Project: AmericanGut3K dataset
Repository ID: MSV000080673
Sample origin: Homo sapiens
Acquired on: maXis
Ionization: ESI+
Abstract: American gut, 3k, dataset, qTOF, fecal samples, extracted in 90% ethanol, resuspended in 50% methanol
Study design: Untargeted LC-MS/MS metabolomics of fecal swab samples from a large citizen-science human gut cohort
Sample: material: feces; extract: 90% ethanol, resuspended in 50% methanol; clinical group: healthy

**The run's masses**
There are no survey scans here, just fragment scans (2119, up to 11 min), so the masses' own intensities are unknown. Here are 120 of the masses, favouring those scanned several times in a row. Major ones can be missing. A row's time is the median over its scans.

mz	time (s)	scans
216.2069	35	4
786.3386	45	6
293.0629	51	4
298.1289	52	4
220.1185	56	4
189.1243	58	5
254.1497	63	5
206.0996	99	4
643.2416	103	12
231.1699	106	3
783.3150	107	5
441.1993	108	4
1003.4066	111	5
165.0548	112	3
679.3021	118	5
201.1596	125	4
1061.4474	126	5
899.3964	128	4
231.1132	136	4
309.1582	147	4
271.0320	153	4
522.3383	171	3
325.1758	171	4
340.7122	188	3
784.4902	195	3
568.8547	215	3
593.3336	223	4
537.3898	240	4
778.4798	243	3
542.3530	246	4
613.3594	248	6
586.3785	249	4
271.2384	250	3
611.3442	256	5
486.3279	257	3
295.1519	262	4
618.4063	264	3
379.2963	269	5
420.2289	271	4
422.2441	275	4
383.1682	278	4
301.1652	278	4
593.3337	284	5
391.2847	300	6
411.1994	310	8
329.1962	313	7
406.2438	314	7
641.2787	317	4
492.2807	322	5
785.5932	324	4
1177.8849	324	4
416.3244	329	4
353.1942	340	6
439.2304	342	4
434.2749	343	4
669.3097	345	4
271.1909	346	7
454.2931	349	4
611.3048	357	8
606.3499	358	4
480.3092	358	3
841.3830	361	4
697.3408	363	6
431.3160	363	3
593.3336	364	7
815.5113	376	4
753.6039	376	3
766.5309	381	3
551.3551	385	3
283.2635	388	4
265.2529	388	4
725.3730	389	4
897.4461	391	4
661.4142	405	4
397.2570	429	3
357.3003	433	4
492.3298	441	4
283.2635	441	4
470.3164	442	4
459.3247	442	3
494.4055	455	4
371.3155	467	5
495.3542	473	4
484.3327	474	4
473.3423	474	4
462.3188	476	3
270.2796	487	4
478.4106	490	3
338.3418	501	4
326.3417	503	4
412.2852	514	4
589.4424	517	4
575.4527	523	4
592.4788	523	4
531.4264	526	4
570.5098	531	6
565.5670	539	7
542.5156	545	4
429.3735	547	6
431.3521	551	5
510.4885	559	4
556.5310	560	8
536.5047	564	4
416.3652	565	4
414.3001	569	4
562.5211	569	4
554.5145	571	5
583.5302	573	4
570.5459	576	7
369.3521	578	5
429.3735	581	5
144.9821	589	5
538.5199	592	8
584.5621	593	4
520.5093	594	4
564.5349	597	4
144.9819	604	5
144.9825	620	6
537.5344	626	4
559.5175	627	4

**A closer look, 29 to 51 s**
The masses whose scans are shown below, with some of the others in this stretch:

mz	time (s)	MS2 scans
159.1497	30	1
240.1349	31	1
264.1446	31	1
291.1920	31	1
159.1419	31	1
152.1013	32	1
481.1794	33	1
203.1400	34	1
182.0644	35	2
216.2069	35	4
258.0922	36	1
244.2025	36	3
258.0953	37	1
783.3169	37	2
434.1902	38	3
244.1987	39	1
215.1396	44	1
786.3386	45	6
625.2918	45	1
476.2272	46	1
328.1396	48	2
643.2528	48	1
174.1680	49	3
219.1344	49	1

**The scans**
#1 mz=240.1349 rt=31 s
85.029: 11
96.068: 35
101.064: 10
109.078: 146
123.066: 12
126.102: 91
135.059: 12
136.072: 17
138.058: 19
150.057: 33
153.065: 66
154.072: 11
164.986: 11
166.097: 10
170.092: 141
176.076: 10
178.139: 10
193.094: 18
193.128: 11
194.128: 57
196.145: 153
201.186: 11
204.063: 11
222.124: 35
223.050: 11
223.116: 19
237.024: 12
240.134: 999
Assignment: Ion C11H18N3O3+, likely [M+H]+ of C11H17N3O3; structure open. Estimated probability 0.71.
Peaks: 240.134: precursor; 222.124: C11H16N3O2+; 196.145: C10H18N3O+; 194.128: C10H16N3O+; 170.092: C7H12N3O2+; 166.097: C8H12N3O+; 136.072: C3H10N3O3+; 85.029: C4H5O2+

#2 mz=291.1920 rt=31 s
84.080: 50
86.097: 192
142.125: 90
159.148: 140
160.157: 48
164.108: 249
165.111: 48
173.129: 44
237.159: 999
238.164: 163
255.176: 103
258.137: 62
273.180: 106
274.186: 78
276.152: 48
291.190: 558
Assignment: Fragments with one fitting formula: 86.097 C5H12N+. No formula scored well. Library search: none.

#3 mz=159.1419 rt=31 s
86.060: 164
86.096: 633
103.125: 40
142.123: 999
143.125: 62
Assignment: No formula scored well. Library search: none.

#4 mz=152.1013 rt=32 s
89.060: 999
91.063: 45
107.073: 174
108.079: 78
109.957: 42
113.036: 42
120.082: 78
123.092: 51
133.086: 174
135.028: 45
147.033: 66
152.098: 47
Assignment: No formula scored well. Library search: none.

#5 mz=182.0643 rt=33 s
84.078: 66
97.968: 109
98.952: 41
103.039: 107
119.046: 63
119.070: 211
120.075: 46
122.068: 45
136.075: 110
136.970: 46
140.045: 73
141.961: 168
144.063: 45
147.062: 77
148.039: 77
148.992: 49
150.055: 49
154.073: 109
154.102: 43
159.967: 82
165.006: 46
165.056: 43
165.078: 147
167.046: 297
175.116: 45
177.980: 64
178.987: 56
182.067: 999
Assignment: Fragments with one fitting formula: 136.075 C8H10NO+, 119.070 C5H11O3+. No formula scored well. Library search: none.

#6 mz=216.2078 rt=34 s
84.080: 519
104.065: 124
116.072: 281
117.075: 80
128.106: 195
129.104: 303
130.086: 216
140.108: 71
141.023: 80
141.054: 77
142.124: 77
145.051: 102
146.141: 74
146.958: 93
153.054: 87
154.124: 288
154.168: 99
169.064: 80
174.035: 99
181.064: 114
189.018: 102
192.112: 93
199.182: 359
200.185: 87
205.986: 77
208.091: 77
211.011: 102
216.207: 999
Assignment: Best ion formula, uncertain: C11H26N3O+. A better scan would help confirm this.

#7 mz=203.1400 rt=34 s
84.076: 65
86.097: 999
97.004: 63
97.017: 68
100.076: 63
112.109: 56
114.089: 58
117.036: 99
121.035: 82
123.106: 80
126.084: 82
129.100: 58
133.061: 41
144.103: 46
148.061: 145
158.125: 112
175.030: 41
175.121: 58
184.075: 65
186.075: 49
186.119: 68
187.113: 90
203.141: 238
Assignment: Fragments with one fitting formula: 100.076 C5H10NO+, 86.097 C5H12N+. No formula scored well. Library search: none.

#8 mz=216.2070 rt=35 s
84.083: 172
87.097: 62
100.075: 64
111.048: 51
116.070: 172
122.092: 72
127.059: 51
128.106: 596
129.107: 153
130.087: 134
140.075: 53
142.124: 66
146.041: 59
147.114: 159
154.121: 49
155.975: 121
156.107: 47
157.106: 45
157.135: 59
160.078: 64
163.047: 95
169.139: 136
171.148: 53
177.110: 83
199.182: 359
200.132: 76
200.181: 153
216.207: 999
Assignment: Ion C11H26N3O+, likely [M+H]+ of C11H25N3O; structure open.

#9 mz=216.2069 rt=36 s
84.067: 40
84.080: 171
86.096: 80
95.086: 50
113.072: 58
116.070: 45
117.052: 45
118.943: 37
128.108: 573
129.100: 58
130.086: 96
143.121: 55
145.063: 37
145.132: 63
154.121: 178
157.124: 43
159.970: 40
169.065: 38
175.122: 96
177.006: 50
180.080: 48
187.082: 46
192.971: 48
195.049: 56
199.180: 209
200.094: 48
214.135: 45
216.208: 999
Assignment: Best ion formula, uncertain: C11H26N3O+. A better scan would help confirm this.

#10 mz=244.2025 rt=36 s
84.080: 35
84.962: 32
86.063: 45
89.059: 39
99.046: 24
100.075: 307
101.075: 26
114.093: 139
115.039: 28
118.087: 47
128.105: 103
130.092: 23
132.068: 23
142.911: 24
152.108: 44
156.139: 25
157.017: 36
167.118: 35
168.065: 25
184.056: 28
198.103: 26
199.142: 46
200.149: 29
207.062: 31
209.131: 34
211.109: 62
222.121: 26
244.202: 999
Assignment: Fragments with one fitting formula: 89.059 C4H9O2+. No formula scored well. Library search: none.

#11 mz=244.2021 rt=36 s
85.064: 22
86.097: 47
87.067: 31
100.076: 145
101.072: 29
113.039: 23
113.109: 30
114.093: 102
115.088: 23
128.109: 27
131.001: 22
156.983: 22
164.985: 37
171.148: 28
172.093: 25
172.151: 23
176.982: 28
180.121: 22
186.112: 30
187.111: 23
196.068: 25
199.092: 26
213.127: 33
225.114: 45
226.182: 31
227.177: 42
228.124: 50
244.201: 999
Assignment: Best ion formula, uncertain: C12H26N3O2+.

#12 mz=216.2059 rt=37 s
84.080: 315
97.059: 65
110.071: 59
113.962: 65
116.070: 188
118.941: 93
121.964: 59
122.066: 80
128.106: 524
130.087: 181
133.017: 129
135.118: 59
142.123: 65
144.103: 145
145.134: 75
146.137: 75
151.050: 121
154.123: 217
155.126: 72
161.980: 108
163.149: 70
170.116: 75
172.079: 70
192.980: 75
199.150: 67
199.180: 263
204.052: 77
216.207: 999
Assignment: Losses from the precursor: NH3 to 199.180. Fragments with one fitting formula: 145.134 C7H17N2O+, 142.123 C8H16NO+. No formula scored well. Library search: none.

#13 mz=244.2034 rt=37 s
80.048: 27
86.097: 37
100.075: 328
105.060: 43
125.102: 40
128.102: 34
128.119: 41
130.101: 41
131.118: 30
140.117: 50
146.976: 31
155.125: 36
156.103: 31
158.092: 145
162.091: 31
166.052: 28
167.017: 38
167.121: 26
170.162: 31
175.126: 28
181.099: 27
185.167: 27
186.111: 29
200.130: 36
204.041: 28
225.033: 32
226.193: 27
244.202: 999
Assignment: Fragments with one fitting formula: 131.118 C6H15N2O+. No formula scored well. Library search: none.

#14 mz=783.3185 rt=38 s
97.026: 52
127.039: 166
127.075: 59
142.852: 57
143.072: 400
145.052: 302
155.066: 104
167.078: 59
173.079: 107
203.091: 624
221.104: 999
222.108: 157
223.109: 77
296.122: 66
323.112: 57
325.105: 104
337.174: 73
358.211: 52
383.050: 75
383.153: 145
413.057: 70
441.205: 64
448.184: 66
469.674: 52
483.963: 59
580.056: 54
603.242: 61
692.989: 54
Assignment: Fragments with one fitting formula: 127.075 C7H11O2+, 127.039 C6H7O3+. No formula scored well. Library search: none.

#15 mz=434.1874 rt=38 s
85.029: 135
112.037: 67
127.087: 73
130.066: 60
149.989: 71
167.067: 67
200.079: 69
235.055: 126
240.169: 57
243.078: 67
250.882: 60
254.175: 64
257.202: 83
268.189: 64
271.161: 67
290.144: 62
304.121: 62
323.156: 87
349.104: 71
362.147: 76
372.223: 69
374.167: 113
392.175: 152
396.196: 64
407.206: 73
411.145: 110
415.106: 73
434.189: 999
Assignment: Best ion formula, uncertain: C23H29N3NaO2S+. A better scan would help confirm this. Estimated probability 0.71.
Peaks: 434.189: precursor; 374.167: C21H25N3NaS+; 323.156: C18H24N2NaS+; 290.144: C14H23N2NaOS+•; 257.202: C17H25N2+; 254.175: C15H23N2Na+•; 243.078: C16H12NaO+; 200.079: C9H11N3NaO+; 130.066: C9H8N+; 127.087: C6H11N2O+; 112.037: C3H7NNaO2+; 85.029: C4H5O2+

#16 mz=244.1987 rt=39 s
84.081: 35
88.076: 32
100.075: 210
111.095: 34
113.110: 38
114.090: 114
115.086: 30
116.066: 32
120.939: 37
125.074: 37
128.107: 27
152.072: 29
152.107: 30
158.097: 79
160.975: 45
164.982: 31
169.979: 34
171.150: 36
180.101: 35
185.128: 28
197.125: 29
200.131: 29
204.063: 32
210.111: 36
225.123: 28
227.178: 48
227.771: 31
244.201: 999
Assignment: No formula scored well. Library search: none.

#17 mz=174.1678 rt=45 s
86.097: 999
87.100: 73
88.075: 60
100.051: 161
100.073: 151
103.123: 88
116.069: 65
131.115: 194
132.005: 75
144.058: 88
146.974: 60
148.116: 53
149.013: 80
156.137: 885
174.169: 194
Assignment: No formula scored well. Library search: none.

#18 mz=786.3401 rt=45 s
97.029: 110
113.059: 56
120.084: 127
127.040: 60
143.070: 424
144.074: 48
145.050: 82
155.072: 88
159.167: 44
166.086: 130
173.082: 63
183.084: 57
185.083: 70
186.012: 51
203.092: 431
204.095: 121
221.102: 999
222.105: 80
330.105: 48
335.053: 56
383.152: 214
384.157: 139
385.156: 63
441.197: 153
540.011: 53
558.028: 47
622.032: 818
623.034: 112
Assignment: Fragments with one fitting formula: 173.082 C9H9N4+, 145.050 C6H9O4+, 143.070 C7H11O3+, 97.029 C5H5O2+. No formula scored well. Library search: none.

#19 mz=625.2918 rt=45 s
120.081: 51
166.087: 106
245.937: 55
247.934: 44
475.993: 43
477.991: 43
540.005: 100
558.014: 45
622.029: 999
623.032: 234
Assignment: Fragments with one fitting formula: 166.087 C9H12NO2+, 120.081 C8H10N+. No formula scored well. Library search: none.

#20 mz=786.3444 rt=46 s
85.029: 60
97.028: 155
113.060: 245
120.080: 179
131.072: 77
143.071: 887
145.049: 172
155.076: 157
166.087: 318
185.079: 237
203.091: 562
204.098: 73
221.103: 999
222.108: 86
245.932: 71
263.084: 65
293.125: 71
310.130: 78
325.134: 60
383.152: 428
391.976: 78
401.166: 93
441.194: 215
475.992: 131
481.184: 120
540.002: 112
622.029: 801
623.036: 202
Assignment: Fragments with one fitting formula: 143.071 C7H11O3+, 113.060 C6H9O2+, 97.028 C5H5O2+, 85.029 C4H5O2+. No formula scored well. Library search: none.

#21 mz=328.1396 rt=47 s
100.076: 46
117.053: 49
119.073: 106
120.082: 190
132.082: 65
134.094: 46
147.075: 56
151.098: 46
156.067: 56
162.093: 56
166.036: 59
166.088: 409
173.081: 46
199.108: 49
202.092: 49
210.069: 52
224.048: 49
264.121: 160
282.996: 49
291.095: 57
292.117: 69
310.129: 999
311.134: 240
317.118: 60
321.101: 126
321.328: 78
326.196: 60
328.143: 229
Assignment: Best ion formula, uncertain: C15H22NO7+. Estimated probability 0.83.
Peaks: 328.143: precursor; 310.129: C15H20NO6+; 173.081: C8H13O4+; 156.067: C7H10NO3+; 120.082: C8H10N+; 119.073: C8H9N+•; 100.076: C5H10NO+

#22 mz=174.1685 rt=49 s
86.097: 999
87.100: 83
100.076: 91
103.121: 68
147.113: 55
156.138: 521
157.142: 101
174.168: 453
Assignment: No formula scored well. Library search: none.

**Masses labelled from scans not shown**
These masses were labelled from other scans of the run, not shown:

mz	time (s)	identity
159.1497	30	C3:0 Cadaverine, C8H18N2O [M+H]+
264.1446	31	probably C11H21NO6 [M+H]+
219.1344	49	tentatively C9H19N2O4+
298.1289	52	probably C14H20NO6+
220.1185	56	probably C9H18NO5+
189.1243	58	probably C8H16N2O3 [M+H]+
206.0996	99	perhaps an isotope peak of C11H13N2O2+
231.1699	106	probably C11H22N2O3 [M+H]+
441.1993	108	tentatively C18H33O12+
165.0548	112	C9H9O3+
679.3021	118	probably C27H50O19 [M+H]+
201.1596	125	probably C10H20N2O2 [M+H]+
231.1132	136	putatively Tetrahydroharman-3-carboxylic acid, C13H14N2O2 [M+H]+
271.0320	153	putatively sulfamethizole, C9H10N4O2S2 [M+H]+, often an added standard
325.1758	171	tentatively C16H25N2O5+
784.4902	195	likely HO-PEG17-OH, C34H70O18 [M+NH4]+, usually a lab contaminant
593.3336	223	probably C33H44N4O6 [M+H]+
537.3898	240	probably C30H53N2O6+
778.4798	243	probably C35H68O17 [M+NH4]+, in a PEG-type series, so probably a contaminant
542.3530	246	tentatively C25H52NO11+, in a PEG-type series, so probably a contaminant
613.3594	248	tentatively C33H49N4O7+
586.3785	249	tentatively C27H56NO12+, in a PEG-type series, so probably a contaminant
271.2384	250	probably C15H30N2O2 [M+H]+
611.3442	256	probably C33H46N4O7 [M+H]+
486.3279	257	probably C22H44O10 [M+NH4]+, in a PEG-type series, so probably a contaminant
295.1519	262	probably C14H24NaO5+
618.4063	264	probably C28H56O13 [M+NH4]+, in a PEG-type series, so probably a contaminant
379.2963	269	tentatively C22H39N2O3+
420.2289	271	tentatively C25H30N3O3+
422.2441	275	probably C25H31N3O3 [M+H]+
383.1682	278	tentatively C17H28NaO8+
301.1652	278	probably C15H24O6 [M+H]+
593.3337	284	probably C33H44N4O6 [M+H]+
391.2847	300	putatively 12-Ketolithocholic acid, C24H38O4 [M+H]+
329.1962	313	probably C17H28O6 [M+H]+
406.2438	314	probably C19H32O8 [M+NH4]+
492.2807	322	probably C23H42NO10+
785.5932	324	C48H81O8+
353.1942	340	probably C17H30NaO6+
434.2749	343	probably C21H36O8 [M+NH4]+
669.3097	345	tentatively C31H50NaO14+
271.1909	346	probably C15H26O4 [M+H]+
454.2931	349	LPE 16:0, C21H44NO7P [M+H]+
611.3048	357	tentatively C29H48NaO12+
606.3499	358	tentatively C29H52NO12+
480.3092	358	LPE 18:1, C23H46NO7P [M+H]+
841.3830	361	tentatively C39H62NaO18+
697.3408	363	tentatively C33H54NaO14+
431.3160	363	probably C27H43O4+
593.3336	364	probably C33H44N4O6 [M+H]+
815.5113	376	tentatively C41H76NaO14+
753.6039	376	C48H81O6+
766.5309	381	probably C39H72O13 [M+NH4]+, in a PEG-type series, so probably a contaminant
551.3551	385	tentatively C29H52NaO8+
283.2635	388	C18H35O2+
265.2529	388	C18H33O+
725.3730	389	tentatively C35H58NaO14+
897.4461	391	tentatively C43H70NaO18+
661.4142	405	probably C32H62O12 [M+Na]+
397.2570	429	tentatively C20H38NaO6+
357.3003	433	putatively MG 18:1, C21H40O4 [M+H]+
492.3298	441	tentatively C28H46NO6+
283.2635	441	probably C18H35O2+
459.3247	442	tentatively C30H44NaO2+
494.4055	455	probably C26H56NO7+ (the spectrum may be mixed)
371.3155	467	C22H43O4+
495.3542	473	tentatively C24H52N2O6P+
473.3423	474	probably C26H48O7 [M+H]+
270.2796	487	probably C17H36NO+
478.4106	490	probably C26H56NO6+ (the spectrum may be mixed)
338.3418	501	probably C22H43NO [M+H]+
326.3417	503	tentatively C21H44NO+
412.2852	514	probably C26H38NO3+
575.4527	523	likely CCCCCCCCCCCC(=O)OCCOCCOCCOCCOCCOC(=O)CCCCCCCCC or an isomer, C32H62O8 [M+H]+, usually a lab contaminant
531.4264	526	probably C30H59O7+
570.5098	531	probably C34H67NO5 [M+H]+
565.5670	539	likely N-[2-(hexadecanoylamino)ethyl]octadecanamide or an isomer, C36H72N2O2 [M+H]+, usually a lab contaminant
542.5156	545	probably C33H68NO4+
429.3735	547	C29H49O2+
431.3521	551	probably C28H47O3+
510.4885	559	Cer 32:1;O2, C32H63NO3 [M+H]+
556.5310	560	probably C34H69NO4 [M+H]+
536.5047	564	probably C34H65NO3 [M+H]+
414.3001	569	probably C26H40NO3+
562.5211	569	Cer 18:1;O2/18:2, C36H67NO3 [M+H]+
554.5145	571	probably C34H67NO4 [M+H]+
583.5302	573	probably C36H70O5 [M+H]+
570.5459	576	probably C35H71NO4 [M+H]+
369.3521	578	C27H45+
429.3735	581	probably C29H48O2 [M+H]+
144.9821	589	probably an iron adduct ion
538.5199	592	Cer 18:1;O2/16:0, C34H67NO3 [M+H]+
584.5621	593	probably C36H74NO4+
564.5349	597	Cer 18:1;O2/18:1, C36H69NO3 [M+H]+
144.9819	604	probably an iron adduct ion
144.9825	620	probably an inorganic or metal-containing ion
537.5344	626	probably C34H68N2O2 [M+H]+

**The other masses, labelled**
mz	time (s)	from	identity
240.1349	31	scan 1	probably C11H17N3O3 [M+H]+
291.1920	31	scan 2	unknown
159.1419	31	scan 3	unknown
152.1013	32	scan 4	unknown
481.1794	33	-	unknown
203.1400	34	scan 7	unknown
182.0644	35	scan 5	unknown
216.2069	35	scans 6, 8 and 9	probably C11H25N3O [M+H]+
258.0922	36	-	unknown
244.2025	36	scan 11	tentatively C12H26N3O2+
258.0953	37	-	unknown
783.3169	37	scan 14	unknown
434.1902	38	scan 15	tentatively C23H29N3NaO2S+
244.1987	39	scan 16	unknown
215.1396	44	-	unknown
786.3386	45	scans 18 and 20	unknown
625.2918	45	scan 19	unknown
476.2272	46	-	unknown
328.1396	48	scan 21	tentatively C15H22NO7+
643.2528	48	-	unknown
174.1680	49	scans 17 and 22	unknown
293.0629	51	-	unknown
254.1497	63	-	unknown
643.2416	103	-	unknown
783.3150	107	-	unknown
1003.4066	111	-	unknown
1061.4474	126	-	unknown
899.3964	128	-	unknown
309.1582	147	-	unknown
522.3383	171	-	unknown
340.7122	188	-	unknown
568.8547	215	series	probably an ethoxylated polymer, one of a series 44.026 Da apart in neutral mass
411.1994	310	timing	probably [M+Na]+ of the molecule that gives 406.2438 (C19H32O8)
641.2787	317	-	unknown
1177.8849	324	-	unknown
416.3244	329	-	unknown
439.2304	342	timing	probably [M+Na]+ of the molecule that gives 434.2749 (C21H36O8)
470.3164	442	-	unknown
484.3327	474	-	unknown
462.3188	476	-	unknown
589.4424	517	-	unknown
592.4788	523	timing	probably [M+NH4]+ of the molecule that gives 575.4527 (C32H62O8), usually a lab contaminant
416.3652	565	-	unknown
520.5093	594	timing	probably [M+H-H2O]+ of the molecule that gives 538.5199 (Cer 18:1;O2/16:0)
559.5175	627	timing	probably [M+Na]+ of the molecule that gives 537.5344 (C34H68N2O2)

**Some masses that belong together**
- At 314 s, 2 masses probably come from one molecule, C19H32O8: 406.2438 [M+NH4]+ and 411.1994 [M+Na]+.
- At 343 s, 2 masses probably come from one molecule, C21H36O8: 434.2749 [M+NH4]+ and 439.2304 [M+Na]+.
- At 523 s, 2 masses probably come from one molecule, likely CCCCCCCCCCCC(=O)OCCOCCOCCOCCOCCOC(=O)CCCCCCCCC or an isomer (C32H62O8), usually a lab contaminant: 575.4527 [M+H]+ and 592.4788 [M+NH4]+.
- At 592 s, 2 masses probably come from one molecule, Cer 18:1;O2/16:0 (C34H67NO3): 538.5199 [M+H]+ and 520.5093 [M+H-H2O]+.
- At 626 s, 2 masses probably come from one molecule, C34H68N2O2: 537.5344 [M+H]+ and 559.5175 [M+Na]+.